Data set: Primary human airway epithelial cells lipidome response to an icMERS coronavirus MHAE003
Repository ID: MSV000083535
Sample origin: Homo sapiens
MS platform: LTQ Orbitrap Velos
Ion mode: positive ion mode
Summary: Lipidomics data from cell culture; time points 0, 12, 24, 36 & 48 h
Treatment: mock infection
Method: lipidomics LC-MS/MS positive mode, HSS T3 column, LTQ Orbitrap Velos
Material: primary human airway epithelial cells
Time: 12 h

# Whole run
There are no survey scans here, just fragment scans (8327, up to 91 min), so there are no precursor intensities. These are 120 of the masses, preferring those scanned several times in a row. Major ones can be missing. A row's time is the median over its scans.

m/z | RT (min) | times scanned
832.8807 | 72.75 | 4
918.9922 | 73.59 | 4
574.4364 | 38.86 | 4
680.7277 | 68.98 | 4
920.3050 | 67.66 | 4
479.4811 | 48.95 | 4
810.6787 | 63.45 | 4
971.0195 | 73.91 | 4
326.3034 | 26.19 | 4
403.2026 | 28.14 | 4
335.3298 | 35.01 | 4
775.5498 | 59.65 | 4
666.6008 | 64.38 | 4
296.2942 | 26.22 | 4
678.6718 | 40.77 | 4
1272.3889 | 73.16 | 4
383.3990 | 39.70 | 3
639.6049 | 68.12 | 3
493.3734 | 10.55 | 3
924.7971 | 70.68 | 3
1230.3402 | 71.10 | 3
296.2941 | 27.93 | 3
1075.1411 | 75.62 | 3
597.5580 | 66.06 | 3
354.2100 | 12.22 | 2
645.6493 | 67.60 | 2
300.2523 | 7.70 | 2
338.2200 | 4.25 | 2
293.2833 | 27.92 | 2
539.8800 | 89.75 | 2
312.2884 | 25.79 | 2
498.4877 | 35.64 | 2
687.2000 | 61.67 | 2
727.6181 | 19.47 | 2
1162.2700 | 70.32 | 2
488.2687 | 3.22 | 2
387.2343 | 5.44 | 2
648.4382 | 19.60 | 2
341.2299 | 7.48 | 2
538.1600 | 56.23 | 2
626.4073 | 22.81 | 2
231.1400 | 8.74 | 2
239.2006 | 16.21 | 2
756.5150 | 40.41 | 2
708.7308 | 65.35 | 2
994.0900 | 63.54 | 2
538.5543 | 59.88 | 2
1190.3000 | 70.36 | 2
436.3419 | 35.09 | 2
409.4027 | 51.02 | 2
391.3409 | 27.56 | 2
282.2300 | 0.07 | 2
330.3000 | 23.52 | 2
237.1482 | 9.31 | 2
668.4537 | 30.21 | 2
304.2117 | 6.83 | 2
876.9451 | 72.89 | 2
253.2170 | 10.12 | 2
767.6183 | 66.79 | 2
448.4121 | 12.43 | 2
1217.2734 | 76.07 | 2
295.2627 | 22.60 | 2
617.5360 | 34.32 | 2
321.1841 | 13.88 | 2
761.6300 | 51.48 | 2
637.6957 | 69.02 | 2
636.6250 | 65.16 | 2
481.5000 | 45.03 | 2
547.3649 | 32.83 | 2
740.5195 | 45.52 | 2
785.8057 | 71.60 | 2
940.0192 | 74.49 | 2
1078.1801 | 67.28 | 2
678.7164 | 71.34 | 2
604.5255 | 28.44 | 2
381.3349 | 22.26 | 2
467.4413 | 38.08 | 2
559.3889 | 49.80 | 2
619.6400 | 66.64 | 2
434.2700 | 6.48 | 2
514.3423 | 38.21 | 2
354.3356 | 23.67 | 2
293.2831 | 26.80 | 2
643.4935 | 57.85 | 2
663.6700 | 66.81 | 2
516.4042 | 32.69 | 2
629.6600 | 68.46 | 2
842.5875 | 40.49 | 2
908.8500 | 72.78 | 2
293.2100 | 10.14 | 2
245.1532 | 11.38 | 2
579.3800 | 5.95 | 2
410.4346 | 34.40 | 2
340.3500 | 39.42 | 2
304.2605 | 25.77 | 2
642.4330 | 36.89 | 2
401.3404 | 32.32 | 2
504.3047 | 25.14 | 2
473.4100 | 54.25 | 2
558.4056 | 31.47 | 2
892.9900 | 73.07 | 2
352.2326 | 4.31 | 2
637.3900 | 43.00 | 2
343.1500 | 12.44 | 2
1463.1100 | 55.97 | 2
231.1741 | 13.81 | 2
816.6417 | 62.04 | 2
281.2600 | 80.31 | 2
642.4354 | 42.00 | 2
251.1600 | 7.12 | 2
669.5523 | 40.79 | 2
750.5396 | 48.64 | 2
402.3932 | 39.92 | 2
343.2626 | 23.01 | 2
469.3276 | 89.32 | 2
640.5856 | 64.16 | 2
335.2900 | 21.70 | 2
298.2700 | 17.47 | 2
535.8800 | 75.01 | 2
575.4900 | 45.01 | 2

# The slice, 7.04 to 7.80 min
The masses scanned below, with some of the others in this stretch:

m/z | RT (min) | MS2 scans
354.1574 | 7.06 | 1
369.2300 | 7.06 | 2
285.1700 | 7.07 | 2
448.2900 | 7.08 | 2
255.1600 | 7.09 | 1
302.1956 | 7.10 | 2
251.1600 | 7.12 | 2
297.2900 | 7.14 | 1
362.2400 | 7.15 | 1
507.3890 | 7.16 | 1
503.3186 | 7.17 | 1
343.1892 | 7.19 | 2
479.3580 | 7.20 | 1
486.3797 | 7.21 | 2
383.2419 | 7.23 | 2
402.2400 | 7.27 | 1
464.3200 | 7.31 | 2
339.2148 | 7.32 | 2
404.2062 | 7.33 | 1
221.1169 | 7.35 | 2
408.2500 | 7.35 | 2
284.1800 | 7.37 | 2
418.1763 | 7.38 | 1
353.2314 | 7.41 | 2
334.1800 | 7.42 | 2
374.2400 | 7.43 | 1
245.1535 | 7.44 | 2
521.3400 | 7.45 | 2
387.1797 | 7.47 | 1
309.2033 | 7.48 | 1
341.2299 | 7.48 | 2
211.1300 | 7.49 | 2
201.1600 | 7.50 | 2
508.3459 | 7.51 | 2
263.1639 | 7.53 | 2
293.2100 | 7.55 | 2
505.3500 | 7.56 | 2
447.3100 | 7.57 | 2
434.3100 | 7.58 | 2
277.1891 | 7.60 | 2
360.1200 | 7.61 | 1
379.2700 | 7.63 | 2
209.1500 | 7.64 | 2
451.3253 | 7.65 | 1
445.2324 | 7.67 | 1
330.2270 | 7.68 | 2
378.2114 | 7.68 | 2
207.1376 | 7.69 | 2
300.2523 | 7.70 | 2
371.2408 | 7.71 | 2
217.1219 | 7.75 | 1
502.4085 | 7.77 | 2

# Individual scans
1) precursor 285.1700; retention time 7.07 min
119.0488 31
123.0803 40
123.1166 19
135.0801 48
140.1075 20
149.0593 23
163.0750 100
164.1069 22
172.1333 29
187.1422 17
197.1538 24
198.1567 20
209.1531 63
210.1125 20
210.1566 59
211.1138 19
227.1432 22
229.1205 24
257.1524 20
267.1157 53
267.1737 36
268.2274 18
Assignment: Losses from the precursor: C6H10O5 to 123.1166. Low-mass fragments fit 140.1075 C8H14NO+, 123.1166 C9H15+. No formula scored well. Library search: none.

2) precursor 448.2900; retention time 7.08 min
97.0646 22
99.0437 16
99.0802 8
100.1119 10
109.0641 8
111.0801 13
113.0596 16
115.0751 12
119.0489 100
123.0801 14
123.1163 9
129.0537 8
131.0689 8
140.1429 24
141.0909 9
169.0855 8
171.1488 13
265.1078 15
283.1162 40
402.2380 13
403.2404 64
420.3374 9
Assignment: Best ion formula, uncertain: C22H42NO8+. The call may need more than this one scan.
Peak assignments:
  97.0646 C6H9O+
  99.0437 C5H7O2+
  99.0802 C6H11O+
  109.0641 C7H9O+
  111.0801 C7H11O+
  113.0596 C6H9O2+
  115.0751 C6H11O2+
  119.0489 C8H7O+
  123.0801 C8H11O+
  123.1163 C9H15+
  129.0537 C6H9O3+
  141.0909 C8H13O2+
  169.0855 C9H13O3+

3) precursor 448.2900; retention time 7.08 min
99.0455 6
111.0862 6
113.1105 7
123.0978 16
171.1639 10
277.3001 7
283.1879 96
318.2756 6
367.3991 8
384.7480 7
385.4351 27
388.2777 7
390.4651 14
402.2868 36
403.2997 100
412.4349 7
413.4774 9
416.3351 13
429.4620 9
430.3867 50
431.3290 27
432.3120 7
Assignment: Losses from the precursor: CH2O2 to 402.2868. No formula scored well. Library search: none.

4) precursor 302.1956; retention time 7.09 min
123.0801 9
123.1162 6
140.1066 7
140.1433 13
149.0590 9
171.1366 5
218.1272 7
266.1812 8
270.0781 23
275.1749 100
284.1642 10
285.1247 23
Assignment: Losses from the precursor: C6H10O5 to 140.1433. Low-mass fragments fit 140.1433 C9H18N+, 123.1162 C9H15+. No formula scored well. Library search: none.

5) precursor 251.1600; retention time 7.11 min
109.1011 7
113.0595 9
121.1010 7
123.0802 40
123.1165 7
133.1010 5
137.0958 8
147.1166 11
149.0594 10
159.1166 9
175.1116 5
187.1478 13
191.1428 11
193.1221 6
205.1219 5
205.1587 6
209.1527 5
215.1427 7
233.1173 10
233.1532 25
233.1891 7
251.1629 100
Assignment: Low-mass fragments fit 123.1165 C9H15+, 109.1011 C8H13+. No formula scored well. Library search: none.

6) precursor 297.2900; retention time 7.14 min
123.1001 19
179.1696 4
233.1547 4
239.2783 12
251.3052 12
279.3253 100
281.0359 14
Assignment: Best ion formula, uncertain: C18H37N2O+. This scan alone may not settle the call. Some main peaks are unassigned, so the spectrum may be mixed.

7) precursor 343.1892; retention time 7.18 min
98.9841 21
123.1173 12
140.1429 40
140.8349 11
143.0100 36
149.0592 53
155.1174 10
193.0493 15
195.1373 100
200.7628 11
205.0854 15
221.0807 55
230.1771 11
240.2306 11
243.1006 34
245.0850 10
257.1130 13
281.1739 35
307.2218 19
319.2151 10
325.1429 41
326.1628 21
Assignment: Best ion formula, uncertain: C14H32O7P+. This scan alone may not settle the call.

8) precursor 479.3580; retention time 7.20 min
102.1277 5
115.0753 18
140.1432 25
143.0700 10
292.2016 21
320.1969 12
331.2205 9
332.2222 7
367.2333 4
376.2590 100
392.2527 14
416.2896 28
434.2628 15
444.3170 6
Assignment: Low-mass fragments fit 140.1432 C9H18N+, 102.1277 C6H16N+. No formula scored well. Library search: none.

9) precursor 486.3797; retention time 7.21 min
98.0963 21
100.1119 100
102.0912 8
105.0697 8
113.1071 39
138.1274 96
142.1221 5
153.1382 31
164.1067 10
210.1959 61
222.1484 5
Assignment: Low-mass fragments fit 153.1382 C9H17N2+, 138.1274 C9H16N+, 113.1071 C6H13N2+, 105.0697 C8H9+, 100.1119 C6H14N+, 98.0963 C6H12N+. No formula scored well. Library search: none.

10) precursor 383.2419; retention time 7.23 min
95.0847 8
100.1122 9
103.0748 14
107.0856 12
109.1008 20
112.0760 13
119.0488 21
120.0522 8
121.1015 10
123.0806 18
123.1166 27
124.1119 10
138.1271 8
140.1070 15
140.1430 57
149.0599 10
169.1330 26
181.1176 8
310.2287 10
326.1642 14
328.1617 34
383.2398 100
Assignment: Low-mass fragments fit 140.1430 C9H18N+, 140.1070 C8H14NO+, 138.1271 C9H16N+, 124.1119 C8H14N+, 123.1166 C9H15+, 123.0806 C8H11O+, 121.1015 C9H13+, 112.0760 C6H10NO+, 109.1008 C8H13+, 107.0856 C8H11+, 100.1122 C6H14N+, 95.0847 C7H11+. No formula scored well. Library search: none.

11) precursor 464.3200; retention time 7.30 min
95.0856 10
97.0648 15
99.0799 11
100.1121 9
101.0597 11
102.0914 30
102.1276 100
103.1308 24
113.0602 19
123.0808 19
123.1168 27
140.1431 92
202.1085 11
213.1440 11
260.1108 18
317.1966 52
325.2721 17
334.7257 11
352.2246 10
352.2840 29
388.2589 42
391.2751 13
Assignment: Low-mass fragments fit 140.1431 C9H18N+, 123.1168 C9H15+, 123.0808 C8H11O+, 113.0602 C6H9O2+, 102.1276 C6H16N+, 102.0914 C5H12NO+, 101.0597 C5H9O2+, 100.1121 C6H14N+, 95.0856 C7H11+. No formula scored well. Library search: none.

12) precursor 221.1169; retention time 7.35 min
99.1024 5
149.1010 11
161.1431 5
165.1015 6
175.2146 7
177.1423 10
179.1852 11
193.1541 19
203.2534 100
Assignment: Composition C13H17O3+; not identified further. This scan alone may not settle the call. Some main peaks are unassigned, so the spectrum may be mixed.

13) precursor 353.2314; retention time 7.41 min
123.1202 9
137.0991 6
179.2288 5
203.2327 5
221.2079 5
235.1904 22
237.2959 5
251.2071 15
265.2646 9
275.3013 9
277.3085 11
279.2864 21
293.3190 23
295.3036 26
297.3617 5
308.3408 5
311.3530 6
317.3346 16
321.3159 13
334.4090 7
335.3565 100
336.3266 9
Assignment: Best ion formula, uncertain: C20H33O5+. This scan alone may not settle the call. Some main peaks are unassigned, so the spectrum may be mixed.

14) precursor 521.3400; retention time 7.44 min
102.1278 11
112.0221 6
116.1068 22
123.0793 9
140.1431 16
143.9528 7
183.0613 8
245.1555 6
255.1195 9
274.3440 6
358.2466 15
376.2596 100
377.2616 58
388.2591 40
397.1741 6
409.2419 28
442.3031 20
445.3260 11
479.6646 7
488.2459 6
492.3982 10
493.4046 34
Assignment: Low-mass fragments fit 140.1431 C9H18N+, 102.1278 C6H16N+. No formula scored well. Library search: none.

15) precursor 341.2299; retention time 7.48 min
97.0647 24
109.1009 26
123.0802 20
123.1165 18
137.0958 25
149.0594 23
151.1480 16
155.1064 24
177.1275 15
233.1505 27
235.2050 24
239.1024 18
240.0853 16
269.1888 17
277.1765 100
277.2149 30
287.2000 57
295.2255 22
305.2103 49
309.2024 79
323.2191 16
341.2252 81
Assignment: Losses from the precursor: 2 H2O to 305.2103, CH2O2 to 295.2255, 3 H2O to 287.2000, CH2O2 + H2O to 277.2149. Low-mass fragments fit 151.1480 C11H19+, 123.1165 C9H15+, 109.1009 C8H13+. No formula scored well. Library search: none.

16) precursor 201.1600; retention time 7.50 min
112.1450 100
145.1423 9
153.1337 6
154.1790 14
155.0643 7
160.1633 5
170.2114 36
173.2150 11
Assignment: Best ion formula, uncertain: C10H21N2O2+. This scan alone may not settle the call.

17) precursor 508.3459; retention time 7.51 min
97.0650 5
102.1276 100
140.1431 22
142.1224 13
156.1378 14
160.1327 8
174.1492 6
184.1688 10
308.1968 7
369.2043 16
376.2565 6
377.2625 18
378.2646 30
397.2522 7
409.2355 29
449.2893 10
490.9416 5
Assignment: Low-mass fragments fit 174.1492 C9H20NO2+, 140.1431 C9H18N+, 102.1276 C6H16N+. No formula scored well. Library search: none.

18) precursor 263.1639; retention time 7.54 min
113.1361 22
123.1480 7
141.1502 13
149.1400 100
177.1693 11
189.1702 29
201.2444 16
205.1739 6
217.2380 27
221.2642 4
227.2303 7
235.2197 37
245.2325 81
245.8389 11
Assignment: Composition C16H23O3+; not identified further. This scan alone may not settle the call. Some main peaks are unassigned, so the spectrum may be mixed.

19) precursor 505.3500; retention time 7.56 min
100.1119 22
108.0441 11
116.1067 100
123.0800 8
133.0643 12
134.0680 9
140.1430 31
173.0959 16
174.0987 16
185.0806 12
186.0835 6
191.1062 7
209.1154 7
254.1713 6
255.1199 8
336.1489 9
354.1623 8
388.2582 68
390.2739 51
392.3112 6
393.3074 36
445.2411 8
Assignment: Low-mass fragments fit 140.1430 C9H18N+, 100.1119 C6H14N+. No formula scored well. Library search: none.

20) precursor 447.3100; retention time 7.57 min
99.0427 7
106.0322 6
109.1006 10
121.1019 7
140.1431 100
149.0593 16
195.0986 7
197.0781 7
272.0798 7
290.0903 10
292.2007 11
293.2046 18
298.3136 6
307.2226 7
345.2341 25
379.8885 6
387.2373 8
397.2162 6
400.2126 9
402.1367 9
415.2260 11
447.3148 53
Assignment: Low-mass fragments fit 140.1431 C9H18N+, 121.1019 C9H13+, 109.1006 C8H13+. No formula scored well. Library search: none.

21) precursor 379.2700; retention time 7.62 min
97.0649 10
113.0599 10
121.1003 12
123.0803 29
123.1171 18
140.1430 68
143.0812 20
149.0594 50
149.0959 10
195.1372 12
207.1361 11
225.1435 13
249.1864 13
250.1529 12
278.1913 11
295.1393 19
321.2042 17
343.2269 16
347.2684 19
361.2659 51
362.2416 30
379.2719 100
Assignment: Best ion formula, uncertain: C20H35N4O3+. This scan alone may not settle the call.
Peak assignments:
  97.0649 C6H9O+
  113.0599 C6H9O2+
  121.1003 C9H13+
  123.0803 C8H11O+
  123.1171 C9H15+
  140.1430 C9H18N+
  143.0812 C6H11N2O2+
  149.0594 C9H9O2+
  149.0959 C10H13O+
  195.1372 C12H19O2+
  207.1361 C11H17N3O+•
  321.2042 C17H27N3O3+•
  343.2269 C20H29N3O2+•
  362.2416 C20H32N3O3+ (NH3 lost)
  379.2719 C20H35N4O3+ (precursor)

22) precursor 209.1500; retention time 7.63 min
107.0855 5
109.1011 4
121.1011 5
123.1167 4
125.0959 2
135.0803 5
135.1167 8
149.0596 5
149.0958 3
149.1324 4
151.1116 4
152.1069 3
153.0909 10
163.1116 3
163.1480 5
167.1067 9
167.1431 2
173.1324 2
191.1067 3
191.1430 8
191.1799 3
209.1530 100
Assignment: Composition C13H21O2+; not identified further.
Peak assignments:
  107.0855 C8H11+
  109.1011 C8H13+
  121.1011 C9H13+ (C4H8O2 lost)
  123.1167 C9H15+ (C4H6O2 lost)
  125.0959 C8H13O+ (C5H8O lost)
  135.0803 C9H11O+ (C4H10O lost)
  135.1167 C10H15+ (C3H6O2 lost)
  149.0958 C10H13O+ (C3H8O lost)
  149.1324 C11H17+ (C2H4O2 lost)
  151.1116 C10H15O+ (C3H6O lost)
  153.0909 C9H13O2+ (C4H8 lost)
  163.1116 C11H15O+ (C2H6O lost)
  163.1480 C12H19+ (CH2O2 lost)
  167.1067 C10H15O2+ (C3H6 lost)
  167.1431 C11H19O+ (C2H2O lost)
  173.1324 C13H17+ (2 H2O lost)
  191.1430 C13H19O+ (H2O lost)
  209.1530 C13H21O2+ (precursor)

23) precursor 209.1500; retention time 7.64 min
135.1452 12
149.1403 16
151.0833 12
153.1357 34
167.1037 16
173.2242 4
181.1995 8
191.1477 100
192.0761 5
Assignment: Losses from the precursor: C3H6 to 167.1037. Low-mass fragments fit 149.1403 C5H17N4O+. No formula scored well. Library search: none.

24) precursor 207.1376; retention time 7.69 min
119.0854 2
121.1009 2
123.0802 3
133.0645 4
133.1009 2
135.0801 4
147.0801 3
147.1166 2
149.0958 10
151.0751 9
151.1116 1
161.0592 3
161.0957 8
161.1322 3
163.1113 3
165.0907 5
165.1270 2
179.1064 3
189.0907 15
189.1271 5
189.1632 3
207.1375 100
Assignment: Ion C13H19O2+, likely [M+H]+ of C13H18O2; structure open.
Peak assignments:
  119.0854 C9H11+ (C4H8O2 lost)
  121.1009 C9H13+ (C4H6O2 lost)
  123.0802 C8H11O+ (C5H8O lost)
  133.0645 C9H9O+ (C4H10O lost)
  133.1009 C10H13+ (C3H6O2 lost)
  135.0801 C9H11O+ (C4H8O lost)
  147.0801 C10H11O+ (C3H8O lost)
  147.1166 C11H15+ (C2H4O2 lost)
  149.0958 C10H13O+ (C3H6O lost)
  151.0751 C9H11O2+ (C4H8 lost)
  151.1116 C10H15O+ (C3H4O lost)
  161.0957 C11H13O+ (C2H6O lost)
  161.1322 C12H17+ (CH2O2 lost)
  163.1113 C11H15O+ (C2H4O lost)
  165.0907 C10H13O2+ (C3H6 lost)
  165.1270 C11H17O+ (C2H2O lost)
  179.1064 C11H15O2+ (C2H4 lost)
  189.1271 C13H17O+ (H2O lost)
  207.1375 C13H19O2+ (precursor)

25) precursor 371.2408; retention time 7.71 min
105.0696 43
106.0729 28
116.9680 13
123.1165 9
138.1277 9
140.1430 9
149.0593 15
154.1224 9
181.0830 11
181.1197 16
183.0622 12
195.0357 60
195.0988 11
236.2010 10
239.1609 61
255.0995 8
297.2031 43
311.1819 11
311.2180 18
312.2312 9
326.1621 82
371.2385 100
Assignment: Low-mass fragments fit 140.1430 C9H18N+, 138.1277 C9H16N+, 123.1165 C9H15+, 105.0696 C8H9+. No formula scored well. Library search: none.

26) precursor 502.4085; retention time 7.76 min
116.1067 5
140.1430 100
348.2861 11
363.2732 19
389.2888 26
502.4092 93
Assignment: Formula candidates: C28H56NO6+, score 0.84. If C28H56NO6+: assigned ions: 389.2888 C21H41O6+, 363.2732 C19H39O6+. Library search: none.

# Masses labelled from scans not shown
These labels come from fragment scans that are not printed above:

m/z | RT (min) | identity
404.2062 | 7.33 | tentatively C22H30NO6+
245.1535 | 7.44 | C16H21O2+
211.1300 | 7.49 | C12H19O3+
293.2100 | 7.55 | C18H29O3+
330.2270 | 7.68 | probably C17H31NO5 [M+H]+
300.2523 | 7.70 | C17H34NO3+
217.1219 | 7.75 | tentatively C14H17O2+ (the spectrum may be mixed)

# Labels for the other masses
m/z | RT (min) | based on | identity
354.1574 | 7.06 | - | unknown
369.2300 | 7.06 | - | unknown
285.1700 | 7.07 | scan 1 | unknown
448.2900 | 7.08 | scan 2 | tentatively C22H42NO8+
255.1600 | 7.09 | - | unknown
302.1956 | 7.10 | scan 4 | unknown
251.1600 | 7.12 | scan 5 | unknown
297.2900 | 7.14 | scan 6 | tentatively C18H37N2O+ (the spectrum may be mixed)
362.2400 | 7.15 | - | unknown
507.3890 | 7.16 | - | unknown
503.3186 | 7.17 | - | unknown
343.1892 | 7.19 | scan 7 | tentatively C14H32O7P+
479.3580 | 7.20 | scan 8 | unknown
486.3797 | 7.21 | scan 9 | unknown
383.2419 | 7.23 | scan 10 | unknown
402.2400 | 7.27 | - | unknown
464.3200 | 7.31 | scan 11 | unknown
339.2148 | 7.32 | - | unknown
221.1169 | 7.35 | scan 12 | probably C13H17O3+ (the spectrum may be mixed)
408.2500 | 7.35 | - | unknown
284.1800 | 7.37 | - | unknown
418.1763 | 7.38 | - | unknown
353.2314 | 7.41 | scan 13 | tentatively C20H33O5+ (the spectrum may be mixed)
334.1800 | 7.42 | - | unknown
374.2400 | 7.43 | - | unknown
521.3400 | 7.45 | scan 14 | unknown
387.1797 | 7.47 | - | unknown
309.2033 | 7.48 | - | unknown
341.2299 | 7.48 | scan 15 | unknown
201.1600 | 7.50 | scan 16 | tentatively C10H21N2O2+
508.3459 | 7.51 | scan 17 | unknown
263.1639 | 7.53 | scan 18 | probably C16H23O3+ (the spectrum may be mixed)
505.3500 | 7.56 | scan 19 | unknown
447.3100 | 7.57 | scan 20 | unknown
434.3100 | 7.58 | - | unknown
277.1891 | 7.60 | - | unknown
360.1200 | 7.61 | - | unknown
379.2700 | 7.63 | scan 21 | tentatively C20H35N4O3+
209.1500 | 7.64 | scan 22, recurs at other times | C13H21O2+ (perhaps background, or a peak's tail)
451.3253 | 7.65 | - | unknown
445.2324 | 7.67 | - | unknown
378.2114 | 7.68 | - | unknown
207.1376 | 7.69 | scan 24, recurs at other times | probably C13H18O2 [M+H]+ (perhaps background, or a peak's tail)
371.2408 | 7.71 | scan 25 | unknown
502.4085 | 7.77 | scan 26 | unknown